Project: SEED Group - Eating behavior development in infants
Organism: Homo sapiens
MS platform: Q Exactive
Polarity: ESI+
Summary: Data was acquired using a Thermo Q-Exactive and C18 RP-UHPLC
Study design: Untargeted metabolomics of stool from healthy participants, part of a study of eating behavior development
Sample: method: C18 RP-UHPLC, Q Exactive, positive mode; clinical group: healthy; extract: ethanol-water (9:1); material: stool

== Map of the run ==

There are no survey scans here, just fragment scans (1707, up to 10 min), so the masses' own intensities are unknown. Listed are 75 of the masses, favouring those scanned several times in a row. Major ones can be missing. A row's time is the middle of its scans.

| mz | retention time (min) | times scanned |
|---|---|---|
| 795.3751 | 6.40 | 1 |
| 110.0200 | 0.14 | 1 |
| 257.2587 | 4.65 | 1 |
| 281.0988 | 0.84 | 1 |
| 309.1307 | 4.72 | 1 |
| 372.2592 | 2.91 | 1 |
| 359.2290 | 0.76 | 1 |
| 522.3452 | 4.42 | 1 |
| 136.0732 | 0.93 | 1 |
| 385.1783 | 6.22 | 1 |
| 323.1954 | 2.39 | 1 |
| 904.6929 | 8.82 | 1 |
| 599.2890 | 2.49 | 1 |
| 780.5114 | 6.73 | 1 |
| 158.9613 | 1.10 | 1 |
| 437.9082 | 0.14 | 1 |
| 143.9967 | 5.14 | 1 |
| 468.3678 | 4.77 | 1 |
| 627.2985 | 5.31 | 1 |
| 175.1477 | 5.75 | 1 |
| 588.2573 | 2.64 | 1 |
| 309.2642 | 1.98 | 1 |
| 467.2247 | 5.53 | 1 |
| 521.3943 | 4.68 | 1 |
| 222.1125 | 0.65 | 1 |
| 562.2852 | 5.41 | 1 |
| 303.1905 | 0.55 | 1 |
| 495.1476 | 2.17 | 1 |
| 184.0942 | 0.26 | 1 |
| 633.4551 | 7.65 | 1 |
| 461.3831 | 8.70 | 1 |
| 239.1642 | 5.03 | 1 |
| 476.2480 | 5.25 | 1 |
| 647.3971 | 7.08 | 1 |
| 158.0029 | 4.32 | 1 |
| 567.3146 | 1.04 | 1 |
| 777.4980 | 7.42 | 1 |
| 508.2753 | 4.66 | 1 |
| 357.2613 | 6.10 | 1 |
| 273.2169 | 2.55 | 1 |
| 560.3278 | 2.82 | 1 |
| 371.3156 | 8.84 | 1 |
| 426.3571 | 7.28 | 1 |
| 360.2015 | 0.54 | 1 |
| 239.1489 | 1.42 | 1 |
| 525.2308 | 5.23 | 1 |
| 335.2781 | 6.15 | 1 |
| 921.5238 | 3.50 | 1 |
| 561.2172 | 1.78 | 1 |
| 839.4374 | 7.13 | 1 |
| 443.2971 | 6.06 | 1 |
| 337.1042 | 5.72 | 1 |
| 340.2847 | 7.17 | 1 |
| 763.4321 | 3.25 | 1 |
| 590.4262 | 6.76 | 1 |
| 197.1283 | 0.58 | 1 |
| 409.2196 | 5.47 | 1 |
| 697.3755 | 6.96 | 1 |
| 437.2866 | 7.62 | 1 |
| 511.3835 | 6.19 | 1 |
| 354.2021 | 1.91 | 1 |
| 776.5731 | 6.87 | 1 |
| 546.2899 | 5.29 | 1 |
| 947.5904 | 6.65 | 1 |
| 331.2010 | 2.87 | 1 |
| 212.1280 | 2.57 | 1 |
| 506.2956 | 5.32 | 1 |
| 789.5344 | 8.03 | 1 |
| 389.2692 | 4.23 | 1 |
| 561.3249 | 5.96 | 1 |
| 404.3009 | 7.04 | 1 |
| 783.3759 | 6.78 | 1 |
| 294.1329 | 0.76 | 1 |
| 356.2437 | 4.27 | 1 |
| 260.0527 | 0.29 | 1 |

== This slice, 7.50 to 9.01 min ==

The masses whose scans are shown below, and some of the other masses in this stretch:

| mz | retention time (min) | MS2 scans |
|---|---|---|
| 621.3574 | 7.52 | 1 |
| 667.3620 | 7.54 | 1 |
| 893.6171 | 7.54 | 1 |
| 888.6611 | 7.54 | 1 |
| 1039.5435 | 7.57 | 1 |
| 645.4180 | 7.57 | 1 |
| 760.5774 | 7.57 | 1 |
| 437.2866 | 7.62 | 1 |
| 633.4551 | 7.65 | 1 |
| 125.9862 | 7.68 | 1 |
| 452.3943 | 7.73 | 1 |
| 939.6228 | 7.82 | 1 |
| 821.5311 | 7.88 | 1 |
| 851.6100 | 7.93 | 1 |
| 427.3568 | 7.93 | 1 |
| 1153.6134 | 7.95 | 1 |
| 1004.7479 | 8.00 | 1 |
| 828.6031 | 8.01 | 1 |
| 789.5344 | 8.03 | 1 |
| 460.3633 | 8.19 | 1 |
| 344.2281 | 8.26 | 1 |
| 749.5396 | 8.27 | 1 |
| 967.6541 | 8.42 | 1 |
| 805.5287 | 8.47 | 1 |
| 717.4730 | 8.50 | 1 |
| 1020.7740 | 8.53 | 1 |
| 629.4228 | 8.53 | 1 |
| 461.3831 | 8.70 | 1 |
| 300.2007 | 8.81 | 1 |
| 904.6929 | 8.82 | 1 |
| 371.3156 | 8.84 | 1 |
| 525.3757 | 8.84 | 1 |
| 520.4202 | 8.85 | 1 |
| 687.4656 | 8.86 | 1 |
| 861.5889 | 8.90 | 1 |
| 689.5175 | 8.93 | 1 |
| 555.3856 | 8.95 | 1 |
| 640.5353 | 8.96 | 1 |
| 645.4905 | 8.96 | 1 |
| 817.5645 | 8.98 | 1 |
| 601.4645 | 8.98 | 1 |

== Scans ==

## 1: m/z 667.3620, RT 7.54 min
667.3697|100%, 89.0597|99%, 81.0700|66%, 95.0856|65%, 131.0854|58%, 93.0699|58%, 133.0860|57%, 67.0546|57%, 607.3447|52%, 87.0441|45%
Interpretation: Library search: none. Formula: undetermined. By mass alone: 131.0854 C10H11+, 95.0856 C7H11+, 93.0699 C7H9+, 89.0597 C4H9O2+, 87.0441 C4H7O2+, 81.0700 C6H9+, 67.0546 C5H7+.

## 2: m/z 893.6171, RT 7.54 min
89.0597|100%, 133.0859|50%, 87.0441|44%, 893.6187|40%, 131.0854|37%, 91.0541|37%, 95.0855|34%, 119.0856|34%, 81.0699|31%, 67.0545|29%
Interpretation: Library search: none. Formula: undetermined. By mass alone: 131.0854 C10H11+, 119.0856 C9H11+, 95.0855 C7H11+, 91.0541 C7H7+, 89.0597 C4H9O2+, 87.0441 C4H7O2+, 81.0699 C6H9+, 67.0545 C5H7+.

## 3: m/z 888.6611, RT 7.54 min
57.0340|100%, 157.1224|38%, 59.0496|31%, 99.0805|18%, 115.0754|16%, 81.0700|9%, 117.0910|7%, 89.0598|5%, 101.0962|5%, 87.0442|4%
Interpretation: Ion formula probably C45H94NO15+.
Annotated peaks:
  157.1224 C9H17O2+
  117.0910 C6H13O2+
  115.0754 C6H11O2+
  101.0962 C6H13O+
  99.0805 C6H11O+
  89.0598 C4H9O2+
  81.0700 C6H9+
  59.0496 C3H7O+
  57.0340 C3H5O+
Possible structures for C45H90O15 [M+NH4]+ (probability):
  C=CCOC(C)COC(C)COC(C)COC(C)COC(C)COC(C)COC(C)COC(C)COC(C)COC(C)COC(C)COC(C)COC(C)COC(C)CO (in silico) (0.10)
  not listed (0.90)

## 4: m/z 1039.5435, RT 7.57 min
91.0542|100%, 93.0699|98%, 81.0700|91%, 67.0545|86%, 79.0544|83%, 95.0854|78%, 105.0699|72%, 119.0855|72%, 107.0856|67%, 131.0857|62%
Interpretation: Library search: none. Formula: undetermined. By mass alone: 131.0857 C10H11+, 119.0855 C9H11+, 107.0856 C8H11+, 105.0699 C8H9+, 95.0854 C7H11+, 93.0699 C7H9+, 91.0542 C7H7+, 81.0700 C6H9+, 79.0544 C6H7+, 67.0545 C5H7+.

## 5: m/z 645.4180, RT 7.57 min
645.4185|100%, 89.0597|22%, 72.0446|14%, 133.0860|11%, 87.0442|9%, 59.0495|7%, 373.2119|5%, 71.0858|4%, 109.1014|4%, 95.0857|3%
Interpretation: C32H62NaO11+; most likely C32H62O11 as [M+Na]+. No structure assigned. This ion alone may not settle the call.
Annotated peaks:
  645.4185 C32H62NaO11+ precursor
  109.1014 C8H13+
  95.0857 C7H11+
  89.0597 C4H9O2+
  87.0442 C4H7O2+
  71.0858 C5H11+
  59.0495 C3H7O+

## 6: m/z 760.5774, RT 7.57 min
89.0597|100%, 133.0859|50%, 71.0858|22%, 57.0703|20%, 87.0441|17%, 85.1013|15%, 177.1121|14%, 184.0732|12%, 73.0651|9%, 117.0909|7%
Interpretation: [M+NH4]+ of C38H78O13; a weak lead is CCCCCCCCCCCCCCOCCOCCOCCOCCOCCOCCOCCOCCOCCOCCOCCOCCO or something close to it. Class: Organooxygen compounds.
Annotated peaks:
  177.1121 C8H17O4+
  117.0909 C6H13O2+
  89.0597 C4H9O2+
  87.0441 C4H7O2+
  85.1013 C6H13+
  73.0651 C4H9O+
  71.0858 C5H11+
  57.0703 C4H9+

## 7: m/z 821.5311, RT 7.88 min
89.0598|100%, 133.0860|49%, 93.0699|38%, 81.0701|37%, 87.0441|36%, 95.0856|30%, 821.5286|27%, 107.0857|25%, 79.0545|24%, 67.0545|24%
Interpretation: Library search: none. Formula: undetermined. By mass alone: 107.0857 C8H11+, 95.0856 C7H11+, 93.0699 C7H9+, 89.0598 C4H9O2+, 87.0441 C4H7O2+, 81.0701 C6H9+, 79.0545 C6H7+, 67.0545 C5H7+.

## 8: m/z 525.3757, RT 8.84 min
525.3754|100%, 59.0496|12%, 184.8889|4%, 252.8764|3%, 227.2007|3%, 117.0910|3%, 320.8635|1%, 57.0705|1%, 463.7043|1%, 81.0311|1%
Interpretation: [M+Na]+ of C28H54O7; a weak lead is CCCCCCCCCCCC(=O)OCCOCCOCCOCCOC(=O)CCCCCCC or something close to it. This ion alone may not settle the call.
Annotated peaks:
  525.3754 C28H54NaO7+ precursor
  227.2007 C14H27O2+
  117.0910 C6H13O2+
  81.0311 C3H6NaO+
  59.0496 C3H7O+
  57.0705 C4H9+

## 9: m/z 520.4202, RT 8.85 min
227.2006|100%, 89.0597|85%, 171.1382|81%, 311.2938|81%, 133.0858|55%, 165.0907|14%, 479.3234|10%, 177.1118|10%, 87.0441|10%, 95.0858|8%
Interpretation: Comes out with scan 8, and together they fit one molecule, C28H54O7, as [M+Na]+ there and [M+NH4]+ here. [M+NH4]+ of C28H54O7; a weak lead is CCCCCCCCCCCC(=O)OCCOCCOCCOCCOC(=O)CCCCCCC or something close to it.
Annotated peaks:
  311.2938 C20H39O2+
  227.2006 C14H27O2+
  171.1382 C10H19O2+
  165.0907 C10H13O2+
  95.0858 C7H11+
  87.0441 C4H7O2+
Possible structures for C28H54O7 [M+NH4]+ (probability):
  CCCCCCCCCCCC(=O)OCCOCCOCCOCCOC(=O)CCCCCCC (0.35)
  CCCCCCCCCCCC(=O)OCCOCCOCCOCCOC(=O)C(CC)CCCC (0.24)
  not listed (0.41)

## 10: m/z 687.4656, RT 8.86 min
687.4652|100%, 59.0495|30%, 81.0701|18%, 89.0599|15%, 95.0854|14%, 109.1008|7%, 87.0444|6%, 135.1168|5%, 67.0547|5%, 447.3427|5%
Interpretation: C35H68NaO11+; most likely C35H68O11 as [M+Na]+. No structure assigned. This ion alone may not settle the call.
Annotated peaks:
  687.4652 C35H68NaO11+ precursor
  447.3427 C26H48NaO4+
  135.1168 C10H15+
  109.1008 C8H13+
  95.0854 C7H11+
  89.0599 C4H9O2+
  87.0444 C4H7O2+
  81.0701 C6H9+
  67.0547 C5H7+
  59.0495 C3H7O+

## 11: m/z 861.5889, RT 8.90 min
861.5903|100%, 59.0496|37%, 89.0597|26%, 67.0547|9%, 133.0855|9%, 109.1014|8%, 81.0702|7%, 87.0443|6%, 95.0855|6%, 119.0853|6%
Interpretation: Ion formula probably C44H86NaO14+. This scan alone may not settle the call.
Annotated peaks:
  861.5903 C44H86NaO14+ precursor
  119.0853 C9H11+
  109.1014 C8H13+
  95.0855 C7H11+
  89.0597 C4H9O2+
  87.0443 C4H7O2+
  81.0702 C6H9+
  67.0547 C5H7+
  59.0496 C3H7O+
Possible structures for C44H86O14 [M+Na]+ (probability):
  CCCCCCCCCCCC(=O)OCCOCCOCCOCCOCCOCCOCCOCCOCCOCCOCCOC(=O)CCCCCCCCC (0.24)
  not listed (0.76)

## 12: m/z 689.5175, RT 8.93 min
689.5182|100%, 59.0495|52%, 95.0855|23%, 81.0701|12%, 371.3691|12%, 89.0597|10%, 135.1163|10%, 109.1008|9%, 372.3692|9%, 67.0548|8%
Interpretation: [M+Na]+ of C36H74O10; a weak lead is CCCCCCCCCCCCOCC(C)OCC(C)OCC(C)OCC(C)OCC(C)OCC(C)OCCOCCOCCO or something close to it. Class: Organooxygen compounds. This ion alone may not settle the call.
Annotated peaks:
  689.5182 C36H74NaO10+ precursor
  135.1163 C10H15+
  109.1008 C8H13+
  95.0855 C7H11+
  81.0701 C6H9+
  67.0548 C5H7+
  59.0495 C3H7O+

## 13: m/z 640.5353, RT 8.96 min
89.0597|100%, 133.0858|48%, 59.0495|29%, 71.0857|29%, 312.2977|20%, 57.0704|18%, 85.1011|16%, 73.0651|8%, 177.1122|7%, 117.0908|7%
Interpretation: [M+NH4]+ of C34H70O9; a weak lead is CCCCCCCCCCCCCCCCCCOCCOCCOCCOCCOCCOCCOCCOCCO or something close to it. Class: Organooxygen compounds.
Annotated peaks:
  117.0908 C6H13O2+
  85.1011 C6H13+
  73.0651 C4H9O+
  71.0857 C5H11+
  59.0495 C3H7O+
  57.0704 C4H9+

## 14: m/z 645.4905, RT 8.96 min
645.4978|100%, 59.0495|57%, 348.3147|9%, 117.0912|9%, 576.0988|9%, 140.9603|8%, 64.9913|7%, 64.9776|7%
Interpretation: Appears at about the same time as scan 13, and together they fit one molecule, C34H70O9, as [M+NH4]+ there and [M+Na]+ here. Going by this scan only: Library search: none. Formula: undetermined. By mass alone: 117.0912 C6H13O2+, 59.0495 C3H7O+.

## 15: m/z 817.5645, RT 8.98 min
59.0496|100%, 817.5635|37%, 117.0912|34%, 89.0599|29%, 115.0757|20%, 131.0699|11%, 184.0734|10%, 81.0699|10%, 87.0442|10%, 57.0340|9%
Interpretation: [M+Na]+ of C42H82O13; a weak lead is CCCCCCCCCCCC(=O)OCCOCCOCCOCCOCCOCCOCCOCCOCCOCCOC(=O)CCCCCCCCC or something close to it. This scan alone may not settle the call.
Annotated peaks:
  817.5635 C42H82NaO13+ precursor
  131.0699 C6H11O3+
  117.0912 C6H13O2+
  115.0757 C6H11O2+
  89.0599 C4H9O2+
  87.0442 C4H7O2+
  81.0699 C6H9+
  59.0496 C3H7O+
  57.0340 C3H5O+

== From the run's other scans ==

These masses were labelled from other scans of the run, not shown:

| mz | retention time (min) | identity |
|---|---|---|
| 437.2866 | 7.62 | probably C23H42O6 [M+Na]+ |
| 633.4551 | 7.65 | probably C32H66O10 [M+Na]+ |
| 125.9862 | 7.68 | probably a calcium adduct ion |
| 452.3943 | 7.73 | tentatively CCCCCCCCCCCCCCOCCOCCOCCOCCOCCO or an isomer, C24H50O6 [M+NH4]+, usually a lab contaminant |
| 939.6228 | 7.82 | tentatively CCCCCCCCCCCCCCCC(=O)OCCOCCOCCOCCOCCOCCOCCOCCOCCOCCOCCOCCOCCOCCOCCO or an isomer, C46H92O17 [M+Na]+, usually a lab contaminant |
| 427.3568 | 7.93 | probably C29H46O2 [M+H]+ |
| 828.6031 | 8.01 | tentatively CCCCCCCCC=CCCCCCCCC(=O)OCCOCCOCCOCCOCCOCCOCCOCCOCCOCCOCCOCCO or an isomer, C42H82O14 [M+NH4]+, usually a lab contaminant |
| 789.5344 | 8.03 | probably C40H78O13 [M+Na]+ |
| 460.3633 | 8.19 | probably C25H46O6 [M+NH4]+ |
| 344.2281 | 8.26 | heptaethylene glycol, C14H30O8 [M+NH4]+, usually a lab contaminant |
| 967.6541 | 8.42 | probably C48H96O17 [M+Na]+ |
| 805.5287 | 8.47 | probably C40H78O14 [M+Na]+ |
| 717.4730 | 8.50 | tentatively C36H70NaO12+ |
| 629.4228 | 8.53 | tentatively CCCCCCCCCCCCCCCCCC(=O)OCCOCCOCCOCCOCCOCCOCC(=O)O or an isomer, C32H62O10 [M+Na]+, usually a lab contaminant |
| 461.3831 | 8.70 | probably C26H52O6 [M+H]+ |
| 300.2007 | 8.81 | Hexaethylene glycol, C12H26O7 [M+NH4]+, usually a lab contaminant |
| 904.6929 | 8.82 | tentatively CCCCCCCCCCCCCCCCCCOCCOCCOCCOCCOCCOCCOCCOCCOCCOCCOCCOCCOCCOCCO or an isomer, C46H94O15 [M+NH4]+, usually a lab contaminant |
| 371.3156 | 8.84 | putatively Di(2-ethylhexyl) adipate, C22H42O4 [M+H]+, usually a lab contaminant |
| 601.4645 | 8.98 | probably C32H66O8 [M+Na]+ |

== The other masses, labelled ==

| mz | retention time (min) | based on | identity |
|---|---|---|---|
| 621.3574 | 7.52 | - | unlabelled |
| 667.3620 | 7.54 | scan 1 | unlabelled |
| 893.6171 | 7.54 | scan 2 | unlabelled |
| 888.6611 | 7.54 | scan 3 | tentatively C45H94NO15+ |
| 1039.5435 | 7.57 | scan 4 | unlabelled |
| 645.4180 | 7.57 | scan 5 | probably C32H62O11 [M+Na]+ |
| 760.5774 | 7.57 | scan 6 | tentatively CCCCCCCCCCCCCCOCCOCCOCCOCCOCCOCCOCCOCCOCCOCCOCCOCCO or an isomer, C38H78O13 [M+NH4]+, usually a lab contaminant |
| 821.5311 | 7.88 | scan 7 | unlabelled |
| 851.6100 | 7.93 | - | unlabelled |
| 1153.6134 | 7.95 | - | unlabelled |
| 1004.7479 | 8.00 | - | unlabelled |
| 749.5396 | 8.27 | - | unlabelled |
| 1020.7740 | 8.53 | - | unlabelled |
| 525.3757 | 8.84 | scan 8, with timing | probably [M+Na]+ of the molecule that gives 520.4202 (tentatively CCCCCCCCCCCC(=O)OCCOCCOCCOCCOC(=O)CCCCCCC or an isomer), usually a lab contaminant |
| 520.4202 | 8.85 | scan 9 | tentatively CCCCCCCCCCCC(=O)OCCOCCOCCOCCOC(=O)CCCCCCC or an isomer, C28H54O7 [M+NH4]+, usually a lab contaminant |
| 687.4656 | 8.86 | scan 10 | probably C35H68O11 [M+Na]+ |
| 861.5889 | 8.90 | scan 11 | tentatively C44H86NaO14+ |
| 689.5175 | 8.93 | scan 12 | tentatively CCCCCCCCCCCCOCC(C)OCC(C)OCC(C)OCC(C)OCC(C)OCC(C)OCCOCCOCCO or an isomer, C36H74O10 [M+Na]+, usually a lab contaminant |
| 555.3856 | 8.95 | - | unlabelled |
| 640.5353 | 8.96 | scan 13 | tentatively CCCCCCCCCCCCCCCCCCOCCOCCOCCOCCOCCOCCOCCOCCO or an isomer, C34H70O9 [M+NH4]+, usually a lab contaminant |
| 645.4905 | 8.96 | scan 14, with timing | probably [M+Na]+ of the molecule that gives 640.5353 (tentatively CCCCCCCCCCCCCCCCCCOCCOCCOCCOCCOCCOCCOCCOCCO or an isomer), usually a lab contaminant |
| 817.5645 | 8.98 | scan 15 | tentatively CCCCCCCCCCCC(=O)OCCOCCOCCOCCOCCOCCOCCOCCOCCOCCOC(=O)CCCCCCCCC or an isomer, C42H82O13 [M+Na]+, usually a lab contaminant |

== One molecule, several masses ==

- At 8.85 min, 2 masses probably come from one molecule, tentatively CCCCCCCCCCCC(=O)OCCOCCOCCOCCOC(=O)CCCCCCC or an isomer (C28H54O7), usually a lab contaminant: 520.4202 [M+NH4]+ and 525.3757 [M+Na]+.
- At 8.96 min, 2 masses probably come from one molecule, tentatively CCCCCCCCCCCCCCCCCCOCCOCCOCCOCCOCCOCCOCCOCCO or an isomer (C34H70O9), usually a lab contaminant: 640.5353 [M+NH4]+ and 645.4905 [M+Na]+.